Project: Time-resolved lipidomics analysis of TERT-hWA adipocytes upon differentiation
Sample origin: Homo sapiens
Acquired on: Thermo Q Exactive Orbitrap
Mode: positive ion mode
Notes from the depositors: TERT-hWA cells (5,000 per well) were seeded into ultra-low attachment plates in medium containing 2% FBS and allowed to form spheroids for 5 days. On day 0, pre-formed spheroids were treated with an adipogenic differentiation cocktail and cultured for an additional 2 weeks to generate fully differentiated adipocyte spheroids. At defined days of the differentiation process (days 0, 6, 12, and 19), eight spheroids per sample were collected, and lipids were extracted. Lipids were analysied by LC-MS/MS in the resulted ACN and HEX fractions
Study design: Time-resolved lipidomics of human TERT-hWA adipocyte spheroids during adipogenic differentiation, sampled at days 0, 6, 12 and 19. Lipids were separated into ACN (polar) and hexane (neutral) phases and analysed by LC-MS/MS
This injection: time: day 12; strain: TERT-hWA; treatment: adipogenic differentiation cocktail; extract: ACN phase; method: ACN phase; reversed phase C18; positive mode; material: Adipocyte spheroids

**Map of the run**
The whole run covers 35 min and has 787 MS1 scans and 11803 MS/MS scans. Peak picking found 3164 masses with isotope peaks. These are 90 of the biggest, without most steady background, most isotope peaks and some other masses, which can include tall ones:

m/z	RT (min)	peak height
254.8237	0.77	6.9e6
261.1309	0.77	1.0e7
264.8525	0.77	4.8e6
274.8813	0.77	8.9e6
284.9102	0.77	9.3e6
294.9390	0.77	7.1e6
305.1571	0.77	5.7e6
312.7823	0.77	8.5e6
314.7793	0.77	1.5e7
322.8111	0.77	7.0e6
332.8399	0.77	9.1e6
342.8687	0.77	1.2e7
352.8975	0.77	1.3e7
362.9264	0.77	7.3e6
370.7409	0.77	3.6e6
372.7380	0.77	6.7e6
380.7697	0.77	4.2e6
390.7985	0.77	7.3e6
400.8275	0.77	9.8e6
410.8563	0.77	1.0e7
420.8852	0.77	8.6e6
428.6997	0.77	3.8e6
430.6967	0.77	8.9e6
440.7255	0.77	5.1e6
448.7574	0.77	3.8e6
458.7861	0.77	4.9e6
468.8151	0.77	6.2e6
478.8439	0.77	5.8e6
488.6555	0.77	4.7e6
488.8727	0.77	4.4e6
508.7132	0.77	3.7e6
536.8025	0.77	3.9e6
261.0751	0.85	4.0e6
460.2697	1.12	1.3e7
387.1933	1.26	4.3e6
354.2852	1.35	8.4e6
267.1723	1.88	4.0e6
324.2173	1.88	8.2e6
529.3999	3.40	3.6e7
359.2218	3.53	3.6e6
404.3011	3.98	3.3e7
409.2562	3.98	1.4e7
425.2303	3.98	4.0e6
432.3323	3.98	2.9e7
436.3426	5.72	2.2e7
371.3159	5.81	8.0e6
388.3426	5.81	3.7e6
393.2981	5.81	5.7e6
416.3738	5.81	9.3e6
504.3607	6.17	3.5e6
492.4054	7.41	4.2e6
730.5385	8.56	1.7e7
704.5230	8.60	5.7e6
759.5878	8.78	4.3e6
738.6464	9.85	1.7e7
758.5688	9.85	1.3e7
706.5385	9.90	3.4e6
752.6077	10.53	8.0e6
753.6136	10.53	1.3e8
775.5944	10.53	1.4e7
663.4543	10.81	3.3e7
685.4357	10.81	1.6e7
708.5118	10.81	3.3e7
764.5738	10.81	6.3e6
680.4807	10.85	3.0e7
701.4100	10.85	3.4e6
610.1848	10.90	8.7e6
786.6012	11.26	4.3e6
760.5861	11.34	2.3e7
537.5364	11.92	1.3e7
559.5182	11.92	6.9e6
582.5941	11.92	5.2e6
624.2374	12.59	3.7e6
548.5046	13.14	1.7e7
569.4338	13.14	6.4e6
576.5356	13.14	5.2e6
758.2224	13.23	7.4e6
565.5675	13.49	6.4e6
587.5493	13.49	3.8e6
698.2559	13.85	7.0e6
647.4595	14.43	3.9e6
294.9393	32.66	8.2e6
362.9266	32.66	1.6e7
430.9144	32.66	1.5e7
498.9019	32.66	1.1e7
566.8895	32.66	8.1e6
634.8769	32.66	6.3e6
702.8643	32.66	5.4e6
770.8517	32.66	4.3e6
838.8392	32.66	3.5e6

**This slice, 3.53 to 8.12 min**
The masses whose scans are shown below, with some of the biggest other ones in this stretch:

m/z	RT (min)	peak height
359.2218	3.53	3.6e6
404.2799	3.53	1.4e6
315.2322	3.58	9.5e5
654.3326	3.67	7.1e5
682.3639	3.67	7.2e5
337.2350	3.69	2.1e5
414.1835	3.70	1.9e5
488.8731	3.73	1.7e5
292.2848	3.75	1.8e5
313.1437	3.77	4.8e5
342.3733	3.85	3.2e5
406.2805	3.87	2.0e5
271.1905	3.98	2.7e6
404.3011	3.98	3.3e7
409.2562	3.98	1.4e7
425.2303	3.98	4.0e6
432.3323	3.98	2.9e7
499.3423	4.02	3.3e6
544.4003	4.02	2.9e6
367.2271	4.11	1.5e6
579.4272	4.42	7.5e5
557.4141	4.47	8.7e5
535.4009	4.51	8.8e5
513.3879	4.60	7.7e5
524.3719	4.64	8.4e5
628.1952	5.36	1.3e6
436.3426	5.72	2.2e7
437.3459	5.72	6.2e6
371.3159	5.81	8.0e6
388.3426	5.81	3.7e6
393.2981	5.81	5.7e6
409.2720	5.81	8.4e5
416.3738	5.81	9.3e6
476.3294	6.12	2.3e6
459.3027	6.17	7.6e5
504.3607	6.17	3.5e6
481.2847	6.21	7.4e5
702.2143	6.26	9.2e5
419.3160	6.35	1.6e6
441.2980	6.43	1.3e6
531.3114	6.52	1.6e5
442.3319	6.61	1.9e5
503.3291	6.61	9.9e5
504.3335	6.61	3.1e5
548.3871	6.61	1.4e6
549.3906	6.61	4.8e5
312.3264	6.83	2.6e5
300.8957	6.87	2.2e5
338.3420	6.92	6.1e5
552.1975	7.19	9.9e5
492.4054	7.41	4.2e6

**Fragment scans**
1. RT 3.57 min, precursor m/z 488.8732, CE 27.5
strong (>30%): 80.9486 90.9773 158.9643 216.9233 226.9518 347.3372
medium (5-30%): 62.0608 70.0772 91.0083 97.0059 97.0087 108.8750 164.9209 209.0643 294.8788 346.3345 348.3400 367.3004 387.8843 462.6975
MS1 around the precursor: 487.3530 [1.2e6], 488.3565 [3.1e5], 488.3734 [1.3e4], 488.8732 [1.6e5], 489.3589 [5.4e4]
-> Reads as inorganic or metal-containing ion. (p = 0.80)

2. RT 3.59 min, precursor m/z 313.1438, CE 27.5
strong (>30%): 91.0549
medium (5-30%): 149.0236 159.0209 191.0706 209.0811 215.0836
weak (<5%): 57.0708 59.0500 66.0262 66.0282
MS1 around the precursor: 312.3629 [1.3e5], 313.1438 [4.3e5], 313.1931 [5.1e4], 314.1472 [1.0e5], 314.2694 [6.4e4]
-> Likely Benzyl butyl phthalate, CCCCOC(=O)c1ccccc1C(=O)OCc1ccccc1 or a close isomer (C19H20O4, [M+H]+). (p = 0.83). Class: Benzene and substituted derivatives.
Fragment ions:
  59.0500: C3H7O+
  91.0549: C7H7+
  149.0236: C8H5O3+
  191.0706: C11H11O3+
  209.0811: C11H13O4+

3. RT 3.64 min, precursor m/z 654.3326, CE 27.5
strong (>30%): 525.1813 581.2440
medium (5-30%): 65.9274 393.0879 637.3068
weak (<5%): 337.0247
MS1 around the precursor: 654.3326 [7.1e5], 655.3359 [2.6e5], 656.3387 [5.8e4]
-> Best ion formula, uncertain: C33H54NO8P2+. (p = 0.58).
Fragment ions:
  337.0247: C11H15O8P2+
  393.0879: C15H23O8P2+
  525.1813: C25H35O8P2+
  581.2440: C29H43O8P2+
  637.3068: C33H51O8P2+
Possible structures for C33H50O8P2 [M+NH4]+ (probability):
  CC(C)(C)c1ccc(OP2(=O)OCC3(CO2)COP(=O)(Oc2ccc(C(C)(C)C)cc2C(C)(C)C)OC3)c(C(C)(C)C)c1 0.33
  something else 0.67

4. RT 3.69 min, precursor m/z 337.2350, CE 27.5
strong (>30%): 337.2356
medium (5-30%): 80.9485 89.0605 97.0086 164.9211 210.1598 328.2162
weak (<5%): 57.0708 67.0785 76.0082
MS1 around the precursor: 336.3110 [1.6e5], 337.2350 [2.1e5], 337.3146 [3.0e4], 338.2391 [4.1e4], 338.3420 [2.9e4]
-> Ion formula C18H34NaO4+; adduct and structure open. Another ion of the same compound would help confirm this.

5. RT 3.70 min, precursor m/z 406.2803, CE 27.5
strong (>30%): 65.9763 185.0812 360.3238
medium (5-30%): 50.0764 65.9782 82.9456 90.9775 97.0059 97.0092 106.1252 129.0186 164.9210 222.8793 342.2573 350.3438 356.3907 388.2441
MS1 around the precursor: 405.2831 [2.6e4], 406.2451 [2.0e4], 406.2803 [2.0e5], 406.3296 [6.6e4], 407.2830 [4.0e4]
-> Best ion formula, uncertain: C20H40NO7+. This spectrum alone may not be enough to confirm it. Some main peaks are unassigned, so the spectrum may be mixed.

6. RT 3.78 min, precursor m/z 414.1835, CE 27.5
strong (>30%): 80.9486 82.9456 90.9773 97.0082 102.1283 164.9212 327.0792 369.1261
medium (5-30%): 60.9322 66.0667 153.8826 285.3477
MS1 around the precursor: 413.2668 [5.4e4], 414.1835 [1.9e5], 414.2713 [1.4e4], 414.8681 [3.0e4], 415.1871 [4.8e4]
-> Losses from the precursor: C2H7N to 369.1261. By mass alone: 102.1283 C6H16N+.

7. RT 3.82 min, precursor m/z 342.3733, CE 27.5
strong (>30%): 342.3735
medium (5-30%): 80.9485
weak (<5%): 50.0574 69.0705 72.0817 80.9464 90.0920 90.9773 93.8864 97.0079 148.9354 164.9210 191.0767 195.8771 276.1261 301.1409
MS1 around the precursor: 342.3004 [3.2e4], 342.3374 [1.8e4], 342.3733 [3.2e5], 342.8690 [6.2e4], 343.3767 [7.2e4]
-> By mass alone: 90.0920 C4H12NO+, 69.0705 C5H9+.

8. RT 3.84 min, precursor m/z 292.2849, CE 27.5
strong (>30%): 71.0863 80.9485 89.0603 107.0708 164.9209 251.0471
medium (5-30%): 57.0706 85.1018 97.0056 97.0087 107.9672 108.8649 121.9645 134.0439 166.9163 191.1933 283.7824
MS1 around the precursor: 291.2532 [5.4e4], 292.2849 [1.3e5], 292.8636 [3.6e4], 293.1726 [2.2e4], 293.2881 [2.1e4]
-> Ion formula C16H38NO3+; adduct and structure open. A better scan would help confirm this. Some main peaks are unassigned, so the spectrum may be mixed.

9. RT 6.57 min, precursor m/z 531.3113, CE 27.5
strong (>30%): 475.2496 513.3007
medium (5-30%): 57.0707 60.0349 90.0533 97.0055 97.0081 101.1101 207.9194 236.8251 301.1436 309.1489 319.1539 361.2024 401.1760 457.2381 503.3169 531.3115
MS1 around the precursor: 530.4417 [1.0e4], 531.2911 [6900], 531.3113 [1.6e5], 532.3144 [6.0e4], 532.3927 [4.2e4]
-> Tentative formulas, best first: C34H43O5+ 0.94. Assuming C34H43O5+: assigned ions: 513.3007 C34H41O4+, 503.3169 C33H43O4+, 475.2496 C30H35O5+, 457.2381 C30H33O4+, 401.1760 C26H25O4+, 361.2024 C21H29O5+, 319.1539 C18H23O5+, 309.1489 C20H21O3+, 301.1436 C18H21O4+, 57.0707 C4H9+. Losses from the precursor: H2O to 513.3007, C4H8 to 475.2496.

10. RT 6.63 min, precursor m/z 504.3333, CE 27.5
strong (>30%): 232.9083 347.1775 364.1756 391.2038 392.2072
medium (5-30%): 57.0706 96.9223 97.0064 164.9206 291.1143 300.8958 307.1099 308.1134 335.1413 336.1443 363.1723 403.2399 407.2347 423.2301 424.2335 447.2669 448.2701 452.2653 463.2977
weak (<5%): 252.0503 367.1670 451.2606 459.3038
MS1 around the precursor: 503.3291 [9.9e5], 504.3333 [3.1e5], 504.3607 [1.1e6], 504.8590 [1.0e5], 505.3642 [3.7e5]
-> Ion formula C30H48O4P+; adduct and structure open. The selected precursor is its M+1 isotope peak. The spectrum may be mixed.

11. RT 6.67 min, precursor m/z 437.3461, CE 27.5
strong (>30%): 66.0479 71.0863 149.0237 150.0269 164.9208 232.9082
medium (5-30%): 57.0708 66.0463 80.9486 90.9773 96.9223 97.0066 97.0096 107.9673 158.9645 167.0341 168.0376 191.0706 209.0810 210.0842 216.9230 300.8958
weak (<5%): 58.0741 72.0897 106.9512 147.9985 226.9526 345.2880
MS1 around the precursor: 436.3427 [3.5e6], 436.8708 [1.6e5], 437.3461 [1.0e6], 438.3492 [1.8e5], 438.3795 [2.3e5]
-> Ion formula C26H46NO4+; adduct and structure open. The selected precursor is its M+1 isotope peak.

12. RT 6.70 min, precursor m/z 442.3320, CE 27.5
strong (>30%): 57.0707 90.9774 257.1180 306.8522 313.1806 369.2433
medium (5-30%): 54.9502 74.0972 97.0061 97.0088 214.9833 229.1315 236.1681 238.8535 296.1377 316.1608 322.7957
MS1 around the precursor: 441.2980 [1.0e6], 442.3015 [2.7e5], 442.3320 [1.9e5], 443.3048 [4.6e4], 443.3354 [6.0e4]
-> Best ion formula, uncertain: C28H44NO3+. A better scan would help confirm this. The spectrum may be mixed.

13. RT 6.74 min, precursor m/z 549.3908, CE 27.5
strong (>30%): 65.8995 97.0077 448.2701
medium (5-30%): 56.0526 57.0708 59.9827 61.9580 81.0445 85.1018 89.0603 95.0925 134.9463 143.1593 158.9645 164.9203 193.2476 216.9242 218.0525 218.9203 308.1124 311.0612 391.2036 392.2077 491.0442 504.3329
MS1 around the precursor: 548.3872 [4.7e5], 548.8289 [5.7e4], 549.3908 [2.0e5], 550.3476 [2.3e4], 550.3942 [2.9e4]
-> Losses from the precursor: C2H7N to 504.3329. By mass alone: 89.0603 C4H9O2+, 85.1018 C6H13+, 81.0445 C4H5N2+.

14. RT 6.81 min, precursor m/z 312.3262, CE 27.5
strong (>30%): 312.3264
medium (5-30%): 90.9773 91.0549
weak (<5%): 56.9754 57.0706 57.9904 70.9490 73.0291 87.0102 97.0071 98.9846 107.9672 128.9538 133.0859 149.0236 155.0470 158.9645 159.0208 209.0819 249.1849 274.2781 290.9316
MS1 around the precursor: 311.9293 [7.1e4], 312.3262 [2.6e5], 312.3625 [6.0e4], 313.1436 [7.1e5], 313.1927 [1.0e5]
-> Best ion formula, uncertain: C20H42NO+. A better scan would help confirm this.

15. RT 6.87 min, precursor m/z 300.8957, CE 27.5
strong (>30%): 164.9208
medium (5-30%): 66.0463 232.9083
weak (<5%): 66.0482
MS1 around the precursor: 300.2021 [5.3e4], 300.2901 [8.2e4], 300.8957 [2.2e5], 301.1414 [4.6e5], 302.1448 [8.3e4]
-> Reads as inorganic or metal-containing ion. (p = 0.80) The spectrum may be mixed.

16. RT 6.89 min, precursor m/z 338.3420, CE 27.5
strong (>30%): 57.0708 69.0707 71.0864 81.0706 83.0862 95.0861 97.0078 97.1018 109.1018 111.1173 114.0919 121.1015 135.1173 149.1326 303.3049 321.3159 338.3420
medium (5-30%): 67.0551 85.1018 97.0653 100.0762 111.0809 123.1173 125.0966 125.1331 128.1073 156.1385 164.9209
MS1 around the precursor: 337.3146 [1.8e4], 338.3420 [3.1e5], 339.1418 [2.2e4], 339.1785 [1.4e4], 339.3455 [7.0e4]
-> A weak lead: FA 22:1 amide, C22H43NO, [M+H]+. (p = 0.57).
Fragment ions:
  57.0708: C4H9+
  67.0551: C5H7+
  69.0707: C5H9+
  71.0864: C5H11+
  81.0706: C6H9+
  83.0862: C6H11+
  85.1018: C6H13+
  95.0861: C7H11+
  97.0653: C6H9O+
  97.1018: C7H13+
  100.0762: C5H10NO+
  109.1018: C8H13+
  111.0809: C7H11O+
  111.1173: C8H15+
  114.0919: C6H12NO+
  121.1015: C9H13+
  123.1173: C9H15+
  125.0966: C8H13O+
  125.1331: C9H17+
  128.1073: C7H14NO+
  135.1173: C10H15+
  149.1326: C11H17+
  156.1385: C9H18NO+
  303.3049: C22H39+
  321.3159: C22H41O+
  338.3420: C22H44NO+ (precursor)

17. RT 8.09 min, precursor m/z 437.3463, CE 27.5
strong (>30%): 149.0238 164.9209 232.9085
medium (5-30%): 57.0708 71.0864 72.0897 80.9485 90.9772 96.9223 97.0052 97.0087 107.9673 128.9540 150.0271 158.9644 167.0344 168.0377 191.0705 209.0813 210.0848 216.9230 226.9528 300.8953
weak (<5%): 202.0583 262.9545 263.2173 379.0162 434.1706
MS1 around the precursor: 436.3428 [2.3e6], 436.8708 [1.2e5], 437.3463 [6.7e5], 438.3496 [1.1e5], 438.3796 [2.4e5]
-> Ion formula C26H46NO4+; adduct and structure open. The selected precursor is its M+1 isotope peak.

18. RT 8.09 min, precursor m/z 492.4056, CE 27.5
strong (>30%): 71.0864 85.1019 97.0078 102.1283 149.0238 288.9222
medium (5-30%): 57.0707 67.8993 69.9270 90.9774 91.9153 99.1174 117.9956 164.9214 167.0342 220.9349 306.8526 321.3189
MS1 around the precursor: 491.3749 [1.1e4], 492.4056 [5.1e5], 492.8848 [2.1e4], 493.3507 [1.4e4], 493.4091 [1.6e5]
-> Best ion formula, uncertain: C30H54NO4+. (p = 0.81). Class: Benzene and substituted derivatives.
Fragment ions:
  57.0707: C4H9+
  71.0864: C5H11+
  85.1019: C6H13+
  99.1174: C7H15+
  149.0238: C8H5O3+
  167.0342: C8H7O4+

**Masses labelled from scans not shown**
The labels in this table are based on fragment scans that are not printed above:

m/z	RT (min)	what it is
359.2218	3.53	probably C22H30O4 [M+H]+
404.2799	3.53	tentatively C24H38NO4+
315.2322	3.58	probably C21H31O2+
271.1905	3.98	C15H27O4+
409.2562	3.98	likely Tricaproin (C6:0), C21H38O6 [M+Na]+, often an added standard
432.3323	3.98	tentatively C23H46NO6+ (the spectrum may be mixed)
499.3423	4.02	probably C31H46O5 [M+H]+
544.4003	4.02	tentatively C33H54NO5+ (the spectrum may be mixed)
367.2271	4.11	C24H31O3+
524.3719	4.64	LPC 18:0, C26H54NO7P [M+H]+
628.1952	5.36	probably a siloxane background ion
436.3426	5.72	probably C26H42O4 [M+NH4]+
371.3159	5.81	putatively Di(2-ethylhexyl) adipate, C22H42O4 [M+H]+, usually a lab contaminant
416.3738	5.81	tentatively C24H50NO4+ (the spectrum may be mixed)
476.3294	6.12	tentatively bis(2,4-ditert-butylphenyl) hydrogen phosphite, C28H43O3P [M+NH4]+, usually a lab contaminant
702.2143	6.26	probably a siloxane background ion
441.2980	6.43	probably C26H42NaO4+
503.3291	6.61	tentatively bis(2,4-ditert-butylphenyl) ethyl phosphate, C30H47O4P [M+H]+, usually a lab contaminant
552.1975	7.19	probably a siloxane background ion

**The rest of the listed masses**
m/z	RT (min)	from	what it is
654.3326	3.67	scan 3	tentatively C33H54NO8P2+
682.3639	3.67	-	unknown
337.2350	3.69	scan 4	probably C18H34NaO4+
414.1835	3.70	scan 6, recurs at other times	unknown (perhaps background, or a peak's tail)
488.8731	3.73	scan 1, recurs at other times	probably an inorganic or metal-containing ion (perhaps background, or a peak's tail)
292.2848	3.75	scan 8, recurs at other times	probably C16H38NO3+ (the spectrum may be mixed) (perhaps background, or a peak's tail)
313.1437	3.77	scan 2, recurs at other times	likely Benzyl butyl phthalate or an isomer, C19H20O4 [M+H]+, usually a lab contaminant (perhaps background, or a peak's tail)
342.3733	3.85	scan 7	unknown
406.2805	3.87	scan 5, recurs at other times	tentatively C20H40NO7+ (the spectrum may be mixed) (perhaps background, or a peak's tail)
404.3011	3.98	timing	probably [M+NH4]+ of the molecule that gives 409.2562 (likely Tricaproin (C6:0)), often an added standard
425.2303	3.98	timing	probably [M+K]+ of the molecule that gives 409.2562 (likely Tricaproin (C6:0)), often an added standard
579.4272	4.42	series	likely an ethoxylated polymer, in a series 44.026 Da apart in neutral mass
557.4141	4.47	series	likely an ethoxylated polymer, in a series 44.026 Da apart in neutral mass
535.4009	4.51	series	likely an ethoxylated polymer, in a series 44.026 Da apart in neutral mass
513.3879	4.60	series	likely an ethoxylated polymer, in a series 44.026 Da apart in neutral mass
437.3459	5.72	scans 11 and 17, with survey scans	probably an isotope peak of 436.3426
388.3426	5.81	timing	probably [M+NH4]+ of the molecule that gives 371.3159 (putatively Di(2-ethylhexyl) adipate), usually a lab contaminant
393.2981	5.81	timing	probably [M+Na]+ of the molecule that gives 371.3159 (putatively Di(2-ethylhexyl) adipate), usually a lab contaminant
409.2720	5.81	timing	probably [M+K]+ of the molecule that gives 371.3159 (putatively Di(2-ethylhexyl) adipate), usually a lab contaminant
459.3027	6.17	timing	probably [M+H]+ of the molecule that gives 476.3294 (C28H43O3P), usually a lab contaminant
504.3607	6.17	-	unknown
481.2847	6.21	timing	probably [M+Na]+ of the molecule that gives 476.3294 (C28H43O3P), usually a lab contaminant
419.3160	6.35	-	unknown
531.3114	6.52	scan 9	unknown
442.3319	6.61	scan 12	tentatively C28H44NO3+ (the spectrum may be mixed)
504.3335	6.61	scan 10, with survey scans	probably an isotope peak of 503.3291
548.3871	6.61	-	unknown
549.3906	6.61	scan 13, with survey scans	probably an isotope peak of 548.3871
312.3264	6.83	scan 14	tentatively C20H42NO+
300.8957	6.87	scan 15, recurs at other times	probably an inorganic or metal-containing ion (perhaps background, or a peak's tail)
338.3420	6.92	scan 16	tentatively FA 22:1 amide, C22H43NO [M+H]+, usually a lab contaminant
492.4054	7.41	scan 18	tentatively C30H54NO4+

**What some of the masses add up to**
- At 3.98 min, 3 masses probably come from one molecule, likely Tricaproin (C6:0) (C21H38O6), often an added standard: 409.2562 [M+Na]+, 404.3011 [M+NH4]+ and 425.2303 [M+K]+.
- At 5.81 min, 4 masses probably come from one molecule, putatively Di(2-ethylhexyl) adipate (C22H42O4), usually a lab contaminant: 371.3159 [M+H]+, 393.2981 [M+Na]+, 388.3426 [M+NH4]+ and 409.2720 [M+K]+.
- At 6.12 min, 3 masses probably come from one molecule, tentatively bis(2,4-ditert-butylphenyl) hydrogen phosphite (C28H43O3P), usually a lab contaminant: 476.3294 [M+NH4]+, 459.3027 [M+H]+ and 481.2847 [M+Na]+.